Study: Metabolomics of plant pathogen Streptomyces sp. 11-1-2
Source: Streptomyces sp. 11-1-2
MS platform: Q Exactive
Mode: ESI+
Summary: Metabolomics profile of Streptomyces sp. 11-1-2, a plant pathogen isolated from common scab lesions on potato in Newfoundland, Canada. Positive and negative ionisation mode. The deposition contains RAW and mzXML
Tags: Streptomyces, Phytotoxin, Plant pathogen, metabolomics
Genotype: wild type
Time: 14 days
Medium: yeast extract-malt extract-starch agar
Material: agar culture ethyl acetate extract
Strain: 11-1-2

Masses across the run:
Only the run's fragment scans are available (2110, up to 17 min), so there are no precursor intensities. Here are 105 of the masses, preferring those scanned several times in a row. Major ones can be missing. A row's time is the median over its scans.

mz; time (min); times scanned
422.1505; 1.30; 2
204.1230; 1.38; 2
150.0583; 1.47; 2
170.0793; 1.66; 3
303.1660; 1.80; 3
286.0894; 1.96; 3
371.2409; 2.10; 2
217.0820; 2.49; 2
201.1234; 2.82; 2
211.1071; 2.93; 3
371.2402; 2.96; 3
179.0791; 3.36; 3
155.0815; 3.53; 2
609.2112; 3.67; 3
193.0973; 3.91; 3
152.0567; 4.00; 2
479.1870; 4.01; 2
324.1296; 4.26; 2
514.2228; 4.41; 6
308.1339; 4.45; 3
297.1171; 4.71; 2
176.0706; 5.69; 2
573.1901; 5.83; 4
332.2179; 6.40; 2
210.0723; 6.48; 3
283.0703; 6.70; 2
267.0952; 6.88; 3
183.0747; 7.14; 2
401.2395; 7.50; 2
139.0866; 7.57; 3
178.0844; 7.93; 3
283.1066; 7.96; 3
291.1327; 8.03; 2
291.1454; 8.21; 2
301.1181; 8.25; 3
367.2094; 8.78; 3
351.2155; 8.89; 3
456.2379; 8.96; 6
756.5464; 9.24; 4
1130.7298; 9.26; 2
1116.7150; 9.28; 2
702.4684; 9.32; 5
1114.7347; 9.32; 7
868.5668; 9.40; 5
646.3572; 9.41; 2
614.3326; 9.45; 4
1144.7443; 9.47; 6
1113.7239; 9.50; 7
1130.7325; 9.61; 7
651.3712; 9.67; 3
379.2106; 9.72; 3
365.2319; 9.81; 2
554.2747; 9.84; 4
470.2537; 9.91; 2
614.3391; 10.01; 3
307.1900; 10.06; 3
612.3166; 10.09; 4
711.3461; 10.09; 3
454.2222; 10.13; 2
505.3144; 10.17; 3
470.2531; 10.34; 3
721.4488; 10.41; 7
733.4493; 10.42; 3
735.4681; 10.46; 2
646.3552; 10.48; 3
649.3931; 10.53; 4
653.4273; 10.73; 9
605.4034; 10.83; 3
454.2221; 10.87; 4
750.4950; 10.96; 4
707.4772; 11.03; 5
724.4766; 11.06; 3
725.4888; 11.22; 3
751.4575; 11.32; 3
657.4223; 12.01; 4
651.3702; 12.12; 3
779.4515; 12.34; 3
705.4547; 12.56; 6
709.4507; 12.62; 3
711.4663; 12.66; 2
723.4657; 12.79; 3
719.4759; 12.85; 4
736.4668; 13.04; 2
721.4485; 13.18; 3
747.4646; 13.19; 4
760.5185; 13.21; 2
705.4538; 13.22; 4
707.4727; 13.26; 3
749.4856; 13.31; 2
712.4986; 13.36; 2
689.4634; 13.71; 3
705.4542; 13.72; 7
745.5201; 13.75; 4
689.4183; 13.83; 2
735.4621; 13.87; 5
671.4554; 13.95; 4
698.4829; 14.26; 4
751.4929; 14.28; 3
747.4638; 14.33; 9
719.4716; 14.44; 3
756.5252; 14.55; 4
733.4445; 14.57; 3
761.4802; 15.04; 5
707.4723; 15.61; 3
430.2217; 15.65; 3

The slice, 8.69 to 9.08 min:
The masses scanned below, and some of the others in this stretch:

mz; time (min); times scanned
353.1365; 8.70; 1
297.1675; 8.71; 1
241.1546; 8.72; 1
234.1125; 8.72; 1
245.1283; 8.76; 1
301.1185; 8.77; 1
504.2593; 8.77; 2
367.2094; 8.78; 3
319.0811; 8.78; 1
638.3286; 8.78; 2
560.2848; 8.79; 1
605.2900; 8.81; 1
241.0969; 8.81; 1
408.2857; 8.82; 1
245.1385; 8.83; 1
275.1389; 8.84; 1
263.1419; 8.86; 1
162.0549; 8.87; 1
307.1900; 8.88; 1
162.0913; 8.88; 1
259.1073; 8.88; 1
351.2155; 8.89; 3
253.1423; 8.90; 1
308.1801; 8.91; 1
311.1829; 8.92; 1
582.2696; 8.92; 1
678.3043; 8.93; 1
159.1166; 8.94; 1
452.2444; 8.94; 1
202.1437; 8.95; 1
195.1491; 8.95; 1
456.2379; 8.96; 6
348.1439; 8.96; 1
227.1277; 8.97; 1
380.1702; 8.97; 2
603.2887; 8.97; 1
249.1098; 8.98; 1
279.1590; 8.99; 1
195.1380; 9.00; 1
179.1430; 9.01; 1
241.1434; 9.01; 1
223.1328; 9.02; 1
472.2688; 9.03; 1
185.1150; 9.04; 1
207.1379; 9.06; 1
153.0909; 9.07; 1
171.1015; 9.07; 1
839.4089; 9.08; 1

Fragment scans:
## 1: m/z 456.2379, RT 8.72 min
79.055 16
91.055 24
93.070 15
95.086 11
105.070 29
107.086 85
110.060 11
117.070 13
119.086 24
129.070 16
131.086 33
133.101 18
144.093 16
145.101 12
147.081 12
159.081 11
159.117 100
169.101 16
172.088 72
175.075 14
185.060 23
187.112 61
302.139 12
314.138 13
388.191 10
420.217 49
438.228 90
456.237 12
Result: Composition C26H34NO6+; not identified further. Confidence 0.97.
Annotated peaks: 456.237 precursor | 438.228 C26H32NO5+ (loss of H2O) | 420.217 C26H30NO4+ (loss of 2 H2O) | 388.191 C25H26NO3+ | 314.138 C18H20NO4+ | 302.139 C17H20NO4+ | 187.112 C13H15O+ | 185.060 C12H9O2+ | 175.075 C11H11O2+ | 172.088 C12H12O+• | 169.101 C13H13+ | 159.117 C12H15+ | 159.081 C11H11O+ | 147.081 C10H11O+ | 145.101 C11H13+ | 144.093 C11H12+• | 133.101 C10H13+ | 131.086 C10H11+ | 129.070 C10H9+ | 119.086 C9H11+ | 117.070 C9H9+ | 110.060 C6H8NO+ | 107.086 C8H11+ | 105.070 C8H9+ | 95.086 C7H11+ | 93.070 C7H9+ | 91.055 C7H7+ | 79.055 C6H7+

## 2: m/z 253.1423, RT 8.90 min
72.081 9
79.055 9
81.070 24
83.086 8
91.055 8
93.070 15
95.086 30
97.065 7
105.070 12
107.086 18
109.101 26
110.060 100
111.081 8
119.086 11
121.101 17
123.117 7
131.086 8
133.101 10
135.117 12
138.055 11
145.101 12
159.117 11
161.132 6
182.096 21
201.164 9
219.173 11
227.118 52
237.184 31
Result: Precursor loses C5H8O4 to 121.101. Low-mass fragments fit 161.132 C12H17+, 159.117 C12H15+, 145.101 C11H13+, 135.117 C10H15+, 133.101 C10H13+, 131.086 C10H11+, 123.117 C9H15+, 121.101 C9H13+, 119.086 C9H11+, 111.081 C7H11O+, 109.101 C8H13+, 107.086 C8H11+, 105.070 C8H9+, 97.065 C6H9O+, 95.086 C7H11+, 93.070 C7H9+, 91.055 C7H7+, 83.086 C6H11+, 81.070 C6H9+.

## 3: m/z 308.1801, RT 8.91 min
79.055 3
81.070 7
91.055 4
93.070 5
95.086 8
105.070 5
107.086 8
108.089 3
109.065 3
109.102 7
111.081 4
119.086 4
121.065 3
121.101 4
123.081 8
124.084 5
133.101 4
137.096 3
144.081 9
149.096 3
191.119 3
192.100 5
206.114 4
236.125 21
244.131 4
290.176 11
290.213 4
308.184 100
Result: Low-mass fragments fit 149.096 C10H13O+, 144.081 C10H10N+, 137.096 C9H13O+, 133.101 C10H13+, 123.081 C8H11O+, 121.101 C9H13+, 121.065 C8H9O+, 119.086 C9H11+, 111.081 C7H11O+, 109.102 C8H13+, 109.065 C7H9O+, 107.086 C8H11+, 105.070 C8H9+, 95.086 C7H11+, 93.070 C7H9+, 91.055 C7H7+, 81.070 C6H9+, 79.055 C6H7+. Possible markers: 91.055 (benzyl or tropylium).

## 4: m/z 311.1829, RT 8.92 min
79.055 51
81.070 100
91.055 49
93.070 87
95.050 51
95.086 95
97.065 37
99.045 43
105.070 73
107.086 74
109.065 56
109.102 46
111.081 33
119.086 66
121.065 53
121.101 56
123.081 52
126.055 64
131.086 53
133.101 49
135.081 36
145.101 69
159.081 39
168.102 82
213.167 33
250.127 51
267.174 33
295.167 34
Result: Low-mass fragments fit 145.101 C11H13+, 133.101 C10H13+, 131.086 C10H11+, 121.101 C9H13+, 119.086 C9H11+, 111.081 C7H11O+, 109.102 C8H13+, 109.065 C7H9O+, 107.086 C8H11+, 105.070 C8H9+, 99.045 C5H7O2+, 97.065 C6H9O+, 95.086 C7H11+, 95.050 C6H7O+, 93.070 C7H9+, 91.055 C7H7+, 81.070 C6H9+. Possible markers: 91.055 (benzyl or tropylium).

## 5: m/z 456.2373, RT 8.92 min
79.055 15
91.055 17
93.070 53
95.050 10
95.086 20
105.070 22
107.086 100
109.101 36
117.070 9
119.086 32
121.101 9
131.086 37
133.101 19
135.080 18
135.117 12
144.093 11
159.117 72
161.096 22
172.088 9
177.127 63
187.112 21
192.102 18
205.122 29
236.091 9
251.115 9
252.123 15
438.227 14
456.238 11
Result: Composition C26H34NO6+; not identified further. Confidence 0.97.
Annotated peaks: 456.238 precursor | 438.227 C26H32NO5+ (loss of H2O) | 252.123 C13H18NO4+ | 236.091 C12H14NO4+ | 205.122 C13H17O2+ | 192.102 C11H14NO2+ | 187.112 C13H15O+ | 177.127 C12H17O+ | 161.096 C11H13O+ | 159.117 C12H15+ | 144.093 C11H12+• | 135.117 C10H15+ | 135.080 C9H11O+ | 133.101 C10H13+ | 131.086 C10H11+ | 121.101 C9H13+ | 119.086 C9H11+ | 117.070 C9H9+ | 109.101 C8H13+ | 107.086 C8H11+ | 105.070 C8H9+ | 95.086 C7H11+ | 95.050 C6H7O+ | 93.070 C7H9+ | 91.055 C7H7+ | 79.055 C6H7+

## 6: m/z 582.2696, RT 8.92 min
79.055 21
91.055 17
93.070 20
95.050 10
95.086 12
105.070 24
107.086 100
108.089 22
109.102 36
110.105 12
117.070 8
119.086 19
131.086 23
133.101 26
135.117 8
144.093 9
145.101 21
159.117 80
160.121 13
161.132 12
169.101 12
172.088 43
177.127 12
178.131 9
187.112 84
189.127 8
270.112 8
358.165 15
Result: Ranked ion formulas (unconfirmed): C32H40NO9+, score 0.74. Under C32H40NO9+: fragment formulas: 358.165 C20H24NO5+, 270.112 C16H16NO3+, 189.127 C13H17O+, 187.112 C13H15O+, 177.127 C12H17O+, 169.101 C13H13+, 161.132 C12H17+, 159.117 C12H15+, 145.101 C11H13+, 135.117 C10H15+, 133.101 C10H13+, 131.086 C10H11+, 119.086 C9H11+, 117.070 C9H9+, 109.102 C8H13+, 107.086 C8H11+, 105.070 C8H9+, 95.086 C7H11+, 95.050 C6H7O+, 93.070 C7H9+, 91.055 C7H7+, 79.055 C6H7+.

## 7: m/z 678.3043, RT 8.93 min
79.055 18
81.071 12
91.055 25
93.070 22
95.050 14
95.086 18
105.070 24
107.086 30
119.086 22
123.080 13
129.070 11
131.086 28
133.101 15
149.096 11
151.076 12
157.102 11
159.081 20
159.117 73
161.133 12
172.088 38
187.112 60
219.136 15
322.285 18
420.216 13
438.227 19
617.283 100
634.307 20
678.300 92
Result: Low-mass fragments fit 161.133 C12H17+, 159.117 C12H15+, 157.102 C12H13+, 151.076 C9H11O2+, 149.096 C10H13O+, 131.086 C10H11+, 129.070 C10H9+, 123.080 C8H11O+, 119.086 C9H11+, 107.086 C8H11+, 105.070 C8H9+, 95.050 C6H7O+, 93.070 C7H9+, 91.055 C7H7+. Possible markers: 91.055 (benzyl or tropylium).

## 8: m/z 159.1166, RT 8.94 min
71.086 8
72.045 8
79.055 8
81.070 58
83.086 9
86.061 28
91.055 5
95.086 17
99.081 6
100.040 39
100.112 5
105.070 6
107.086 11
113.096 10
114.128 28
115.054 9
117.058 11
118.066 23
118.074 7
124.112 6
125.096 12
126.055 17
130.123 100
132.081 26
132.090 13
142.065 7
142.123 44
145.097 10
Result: Tentative composition C12H15+. Possibly formed in the source. Some main peaks are unassigned, so the spectrum may be mixed.

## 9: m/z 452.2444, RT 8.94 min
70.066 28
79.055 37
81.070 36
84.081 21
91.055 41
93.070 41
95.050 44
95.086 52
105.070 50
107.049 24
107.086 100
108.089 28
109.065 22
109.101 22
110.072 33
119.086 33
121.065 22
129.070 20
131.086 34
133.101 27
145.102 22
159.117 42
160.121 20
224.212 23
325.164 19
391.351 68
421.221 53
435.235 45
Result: Low-mass fragments fit 159.117 C12H15+, 145.102 C11H13+, 133.101 C10H13+, 131.086 C10H11+, 129.070 C10H9+, 121.065 C8H9O+, 119.086 C9H11+, 110.072 C5H8N3+, 109.101 C8H13+, 109.065 C7H9O+, 107.086 C8H11+, 107.049 C7H7O+, 105.070 C8H9+, 95.086 C7H11+, 95.050 C6H7O+, 93.070 C7H9+, 91.055 C7H7+, 84.081 C5H10N+, 81.070 C6H9+. Possible markers: 110.072 (histidine immonium), 91.055 (benzyl or tropylium), 84.081 (lysine or pipecolate immonium).

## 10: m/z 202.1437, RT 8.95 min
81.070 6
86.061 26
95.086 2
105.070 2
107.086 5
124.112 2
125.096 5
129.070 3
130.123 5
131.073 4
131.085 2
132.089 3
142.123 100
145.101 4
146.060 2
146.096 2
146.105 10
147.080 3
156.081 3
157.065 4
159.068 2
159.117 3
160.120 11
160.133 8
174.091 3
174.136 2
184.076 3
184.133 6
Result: C10H20NO3+; most likely C10H19NO3 as [M+H]+. No structure assigned. Confidence 0.82.
Annotated peaks: 184.133 C10H18NO2+ (loss of H2O) | 160.133 C8H18NO2+ (loss of C2H2O) | 142.123 C8H16NO+ (loss of C2H4O2) | 130.123 C7H16NO+ (loss of C3H4O2) | 125.096 C8H13O+ (loss of C2H7NO2) | 107.086 C8H11+ | 86.061 C4H8NO+ | 81.070 C6H9+

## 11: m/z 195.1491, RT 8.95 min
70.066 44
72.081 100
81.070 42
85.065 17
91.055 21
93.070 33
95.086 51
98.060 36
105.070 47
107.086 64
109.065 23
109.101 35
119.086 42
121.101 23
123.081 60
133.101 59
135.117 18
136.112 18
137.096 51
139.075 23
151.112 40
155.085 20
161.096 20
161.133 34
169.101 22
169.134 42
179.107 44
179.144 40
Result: Tentative composition C11H19N2O+. This ion alone may not settle the call. Confidence 0.67.
Annotated peaks: 169.134 C9H17N2O+ (loss of C2H2) | 151.112 C10H15O+ (loss of CH4N2) | 137.096 C9H13O+ (loss of C2H6N2) | 136.112 C9H14N+ (loss of C2H5NO) | 135.117 C10H15+ (loss of CH4N2O) | 133.101 C10H13+ (loss of CH6N2O) | 123.081 C8H11O+ (loss of C3H8N2) | 121.101 C9H13+ (loss of C2H6N2O) | 119.086 C9H11+ (loss of C2H8N2O) | 109.101 C8H13+ (loss of C3H6N2O) | 109.065 C7H9O+ (loss of C4H10N2) | 107.086 C8H11+ (loss of C3H8N2O) | 105.070 C8H9+ (loss of C3H10N2O) | 98.060 C5H8NO+ (loss of C6H11N) | 95.086 C7H11+ | 93.070 C7H9+ | 91.055 C7H7+ | 85.065 C5H9O+ | 81.070 C6H9+ | 72.081 C4H10N+ | 70.066 C4H8N+

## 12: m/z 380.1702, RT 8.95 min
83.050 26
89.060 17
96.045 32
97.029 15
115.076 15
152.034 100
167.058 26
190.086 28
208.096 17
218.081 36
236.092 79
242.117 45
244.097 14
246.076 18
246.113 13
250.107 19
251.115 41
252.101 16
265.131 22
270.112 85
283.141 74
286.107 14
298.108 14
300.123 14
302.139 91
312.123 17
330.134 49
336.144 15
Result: Composition C19H26NO7+; not identified further. Confidence 1.00.
Annotated peaks: 336.144 C17H22NO6+ (loss of C2H4O) | 330.134 C18H20NO5+ | 312.123 C18H18NO4+ | 302.139 C17H20NO4+ (loss of C2H6O3) | 300.123 C17H18NO4+ | 298.108 C17H16NO4+ | 286.107 C16H16NO4+ | 283.141 C14H21NO5+• | 270.112 C16H16NO3+ | 265.131 C14H19NO4+• | 252.101 C16H14NO2+ | 251.115 C13H17NO4+• | 250.107 C13H16NO4+ | 246.113 C14H16NO3+ | 246.076 C13H12NO4+ | 244.097 C14H14NO3+ | 242.117 C15H16NO2+ | 236.092 C12H14NO4+ | 218.081 C12H12NO3+ | 208.096 C11H14NO3+ | 190.086 C11H12NO2+ | 167.058 C8H9NO3+• | 152.034 C7H6NO3+ | 115.076 C6H11O2+ | 97.029 C5H5O2+ | 96.045 C5H6NO+ | 89.060 C4H9O2+ | 83.050 C5H7O+

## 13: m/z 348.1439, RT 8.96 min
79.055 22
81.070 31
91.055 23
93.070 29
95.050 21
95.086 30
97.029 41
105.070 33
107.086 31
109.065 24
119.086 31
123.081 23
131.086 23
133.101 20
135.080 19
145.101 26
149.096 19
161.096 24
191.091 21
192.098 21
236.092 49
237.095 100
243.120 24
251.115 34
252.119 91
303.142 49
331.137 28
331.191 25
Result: Tentative composition C18H22NO6+. This spectrum alone may not be enough to confirm it. Confidence 0.61.
Annotated peaks: 251.115 C13H17NO4+• | 236.092 C12H14NO4+ | 191.091 C8H15O5+ | 161.096 C11H13O+ | 149.096 C10H13O+ | 145.101 C11H13+ | 135.080 C9H11O+ | 133.101 C10H13+ | 131.086 C10H11+ | 123.081 C8H11O+ | 119.086 C9H11+ | 109.065 C7H9O+ | 107.086 C8H11+ | 105.070 C8H9+ | 97.029 C5H5O2+ | 95.086 C7H11+ | 95.050 C6H7O+ | 93.070 C7H9+ | 91.055 C7H7+ | 81.070 C6H9+ | 79.055 C6H7+

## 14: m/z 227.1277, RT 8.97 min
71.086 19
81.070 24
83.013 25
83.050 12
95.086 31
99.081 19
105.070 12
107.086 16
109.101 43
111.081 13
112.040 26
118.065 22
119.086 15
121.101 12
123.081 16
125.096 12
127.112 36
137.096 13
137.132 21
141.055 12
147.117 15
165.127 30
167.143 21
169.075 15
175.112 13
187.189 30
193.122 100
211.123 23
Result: C12H19O4+; most likely C12H18O4 as [M+H]+. No structure assigned. Confidence 0.85.
Annotated peaks: 165.127 C11H17O+ (loss of CH2O3) | 147.117 C11H15+ (loss of CH4O4) | 141.055 C7H9O3+ (loss of C5H10O) | 137.132 C10H17+ (loss of C2H2O4) | 137.096 C9H13O+ (loss of C3H6O3) | 127.112 C8H15O+ | 125.096 C8H13O+ | 123.081 C8H11O+ | 121.101 C9H13+ | 119.086 C9H11+ | 111.081 C7H11O+ | 109.101 C8H13+ | 107.086 C8H11+ | 105.070 C8H9+ | 99.081 C6H11O+ | 95.086 C7H11+ | 83.050 C5H7O+ | 83.013 C4H3O2+ | 81.070 C6H9+ | 71.086 C5H11+

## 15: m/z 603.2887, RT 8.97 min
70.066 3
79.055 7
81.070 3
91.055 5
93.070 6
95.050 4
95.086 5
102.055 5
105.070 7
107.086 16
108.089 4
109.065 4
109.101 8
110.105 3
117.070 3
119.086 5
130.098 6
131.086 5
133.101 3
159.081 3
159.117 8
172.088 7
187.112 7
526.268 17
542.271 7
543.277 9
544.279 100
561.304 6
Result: Precursor ion composition C23H44FN4O13+; no structure assigned.
Annotated peaks: 543.277 C22H43N2O13+ (loss of CHFN2) | 542.271 C22H41FN3O11+ (loss of CH3NO2) | 187.112 C13H15O+ | 159.117 C12H15+ | 131.086 C10H11+ | 130.098 C5H12N3O+ | 119.086 C9H11+ | 109.101 C8H13+ | 102.055 C4H8NO2+ | 95.086 C7H11+

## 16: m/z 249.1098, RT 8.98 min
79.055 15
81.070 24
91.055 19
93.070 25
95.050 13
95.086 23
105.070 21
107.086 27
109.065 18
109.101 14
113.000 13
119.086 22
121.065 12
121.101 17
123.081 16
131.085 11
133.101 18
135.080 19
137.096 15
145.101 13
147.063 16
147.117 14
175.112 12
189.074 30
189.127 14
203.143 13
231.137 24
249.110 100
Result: Appears at about the same time as scan 14, and together they fit one molecule, C12H18O4, as [M+H]+ there and [M+Na]+ here. So this ion is probably C12H18NaO4+.
Annotated peaks: 249.110 precursor | 175.112 C12H15O+ | 147.117 C11H15+ | 145.101 C11H13+ | 137.096 C9H13O+ | 135.080 C9H11O+ | 133.101 C10H13+ | 131.085 C10H11+ | 123.081 C8H11O+ | 121.101 C9H13+ | 121.065 C8H9O+ | 119.086 C9H11+ | 109.101 C8H13+ | 109.065 C7H9O+ | 107.086 C8H11+ | 105.070 C8H9+ | 95.086 C7H11+ | 95.050 C6H7O+ | 93.070 C7H9+ | 91.055 C7H7+ | 81.070 C6H9+ | 79.055 C6H7+

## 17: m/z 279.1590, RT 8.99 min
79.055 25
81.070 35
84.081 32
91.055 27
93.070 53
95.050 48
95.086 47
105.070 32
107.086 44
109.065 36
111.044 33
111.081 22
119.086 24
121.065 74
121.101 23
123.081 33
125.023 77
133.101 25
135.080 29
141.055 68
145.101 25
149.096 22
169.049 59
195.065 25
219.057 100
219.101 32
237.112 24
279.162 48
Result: Precursor loses C3H6 to 237.112, C6H10O4 to 133.101. Low-mass fragments fit 149.096 C10H13O+, 145.101 C11H13+, 141.055 C7H9O3+, 135.080 C9H11O+, 133.101 C10H13+, 125.023 C6H5O3+, 123.081 C8H11O+, 121.101 C9H13+, 121.065 C8H9O+, 119.086 C9H11+, 111.081 C7H11O+, 111.044 C6H7O2+, 109.065 C7H9O+, 107.086 C8H11+, 105.070 C8H9+, 95.086 C7H11+, 95.050 C6H7O+, 93.070 C7H9+, 91.055 C7H7+, 84.081 C5H10N+, 81.070 C6H9+, 79.055 C6H7+. Possible markers: 91.055 (benzyl or tropylium), 84.081 (lysine or pipecolate immonium).

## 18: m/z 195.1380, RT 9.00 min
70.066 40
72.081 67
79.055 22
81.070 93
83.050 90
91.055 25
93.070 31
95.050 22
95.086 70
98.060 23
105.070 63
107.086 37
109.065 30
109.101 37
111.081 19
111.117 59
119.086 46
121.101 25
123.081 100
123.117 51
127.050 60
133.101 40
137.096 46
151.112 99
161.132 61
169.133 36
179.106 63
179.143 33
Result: Low-mass fragments fit 161.132 C12H17+, 151.112 C10H15O+, 137.096 C9H13O+, 133.101 C10H13+, 123.117 C9H15+, 123.081 C8H11O+, 121.101 C9H13+, 119.086 C9H11+, 111.117 C8H15+, 111.081 C7H11O+, 109.101 C8H13+, 109.065 C7H9O+, 107.086 C8H11+, 105.070 C8H9+, 95.086 C7H11+, 95.050 C6H7O+, 93.070 C7H9+, 91.055 C7H7+, 83.050 C5H7O+, 81.070 C6H9+, 79.055 C6H7+. Possible markers: 91.055 (benzyl or tropylium).

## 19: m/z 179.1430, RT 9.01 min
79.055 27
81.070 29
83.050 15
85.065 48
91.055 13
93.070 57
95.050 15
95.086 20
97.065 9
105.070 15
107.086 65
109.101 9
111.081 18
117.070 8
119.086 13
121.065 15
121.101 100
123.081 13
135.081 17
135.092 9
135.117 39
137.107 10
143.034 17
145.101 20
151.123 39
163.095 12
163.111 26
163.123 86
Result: Tentative composition C12H19O+. Confidence 0.83.
Annotated peaks: 163.111 C11H15O+ (loss of CH4) | 145.101 C11H13+ | 135.117 C10H15+ (loss of C2H4O) | 135.081 C9H11O+ (loss of C3H8) | 123.081 C8H11O+ (loss of C4H8) | 121.101 C9H13+ (loss of C3H6O) | 121.065 C8H9O+ (loss of C4H10) | 119.086 C9H11+ (loss of C3H8O) | 117.070 C9H9+ | 111.081 C7H11O+ (loss of C5H8) | 109.101 C8H13+ (loss of C4H6O) | 107.086 C8H11+ (loss of C4H8O) | 105.070 C8H9+ (loss of C4H10O) | 97.065 C6H9O+ (loss of C6H10) | 95.086 C7H11+ (loss of C5H8O) | 95.050 C6H7O+ (loss of C6H12) | 93.070 C7H9+ (loss of C5H10O) | 91.055 C7H7+ (loss of C5H12O) | 85.065 C5H9O+ (loss of C7H10) | 83.050 C5H7O+ (loss of C7H12) | 81.070 C6H9+ (loss of C6H10O) | 79.055 C6H7+

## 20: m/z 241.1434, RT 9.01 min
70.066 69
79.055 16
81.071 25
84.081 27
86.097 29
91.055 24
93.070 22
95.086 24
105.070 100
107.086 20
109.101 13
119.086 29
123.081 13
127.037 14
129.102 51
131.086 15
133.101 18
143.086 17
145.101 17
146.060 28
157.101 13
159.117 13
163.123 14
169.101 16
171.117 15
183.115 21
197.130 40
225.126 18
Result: Precursor loses C5H8O4 to 109.101, C6H10O4 to 95.086. Low-mass fragments fit 163.123 C10H15N2+, 133.101 C10H13+, 123.081 C8H11O+, 119.086 C9H11+, 109.101 C8H13+, 107.086 C8H11+, 105.070 C8H9+, 95.086 C7H11+, 93.070 C7H9+, 91.055 C7H7+, 86.097 C5H12N+. Possible markers: 91.055 (benzyl or tropylium), 86.097 (leucine or isoleucine immonium).

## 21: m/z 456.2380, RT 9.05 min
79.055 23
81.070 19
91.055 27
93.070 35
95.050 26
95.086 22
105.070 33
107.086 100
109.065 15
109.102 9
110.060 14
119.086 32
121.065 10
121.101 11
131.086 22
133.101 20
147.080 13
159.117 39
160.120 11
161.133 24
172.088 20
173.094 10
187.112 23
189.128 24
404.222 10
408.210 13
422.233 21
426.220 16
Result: Composition C26H34NO6+; not identified further. Confidence 0.97.
Chance of each structure for C26H33NO6 [M+H]+: COC1C=CC=CC=CCC(O)C(C)C(O)C(C)=CCCC2=CC(=O)C=C(NC(=O)C1)C2=O, p=0.10 | none of these, p=0.90
Annotated peaks: 189.128 C13H17O+ | 187.112 C13H15O+ | 172.088 C12H12O+• | 161.133 C12H17+ | 159.117 C12H15+ | 147.080 C10H11O+ | 133.101 C10H13+ | 131.086 C10H11+ | 121.101 C9H13+ | 121.065 C8H9O+ | 119.086 C9H11+ | 110.060 C6H8NO+ | 109.102 C8H13+ | 109.065 C7H9O+ | 107.086 C8H11+ | 105.070 C8H9+ | 95.086 C7H11+ | 95.050 C6H7O+ | 93.070 C7H9+ | 91.055 C7H7+ | 81.070 C6H9+ | 79.055 C6H7+

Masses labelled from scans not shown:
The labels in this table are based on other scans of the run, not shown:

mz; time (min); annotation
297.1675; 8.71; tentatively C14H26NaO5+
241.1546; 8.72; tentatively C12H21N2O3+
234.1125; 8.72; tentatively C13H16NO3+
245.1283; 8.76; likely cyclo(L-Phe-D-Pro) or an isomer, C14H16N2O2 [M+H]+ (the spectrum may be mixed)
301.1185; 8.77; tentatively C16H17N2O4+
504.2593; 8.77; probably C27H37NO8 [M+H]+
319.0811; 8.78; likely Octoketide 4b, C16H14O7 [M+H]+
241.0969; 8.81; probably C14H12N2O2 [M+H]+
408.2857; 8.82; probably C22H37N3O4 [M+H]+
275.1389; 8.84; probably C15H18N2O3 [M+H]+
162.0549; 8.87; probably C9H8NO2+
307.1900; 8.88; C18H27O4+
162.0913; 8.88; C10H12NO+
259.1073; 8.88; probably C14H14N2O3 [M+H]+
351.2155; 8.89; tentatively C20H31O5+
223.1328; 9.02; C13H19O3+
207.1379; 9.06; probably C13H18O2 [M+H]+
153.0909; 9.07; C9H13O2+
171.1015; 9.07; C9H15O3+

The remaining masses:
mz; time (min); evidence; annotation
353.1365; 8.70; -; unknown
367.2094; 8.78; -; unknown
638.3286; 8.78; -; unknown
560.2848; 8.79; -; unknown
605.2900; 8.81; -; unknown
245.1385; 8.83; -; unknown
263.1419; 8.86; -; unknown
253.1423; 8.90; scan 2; unknown
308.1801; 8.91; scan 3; unknown
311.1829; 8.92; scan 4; unknown
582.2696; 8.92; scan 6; unknown
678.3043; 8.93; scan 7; unknown
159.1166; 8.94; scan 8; tentatively C12H15+ (the spectrum may be mixed)
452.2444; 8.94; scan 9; unknown
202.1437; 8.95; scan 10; probably C10H19NO3 [M+H]+
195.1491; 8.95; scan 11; tentatively C11H19N2O+
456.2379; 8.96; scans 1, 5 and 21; C26H34NO6+
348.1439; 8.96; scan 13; tentatively C18H22NO6+
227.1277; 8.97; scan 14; probably C12H18O4 [M+H]+
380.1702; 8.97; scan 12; C19H26NO7+
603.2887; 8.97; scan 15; C23H44FN4O13+
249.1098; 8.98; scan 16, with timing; probably [M+Na]+ of the molecule that gives 227.1277 (C12H18O4)
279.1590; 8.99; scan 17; unknown
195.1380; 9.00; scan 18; unknown
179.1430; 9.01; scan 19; tentatively C12H19O+
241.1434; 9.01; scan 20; unknown
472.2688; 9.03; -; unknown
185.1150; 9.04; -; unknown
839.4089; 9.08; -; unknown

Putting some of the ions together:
- At 8.97 min, 2 masses probably come from one molecule, C12H18O4: 227.1277 [M+H]+ and 249.1098 [M+Na]+.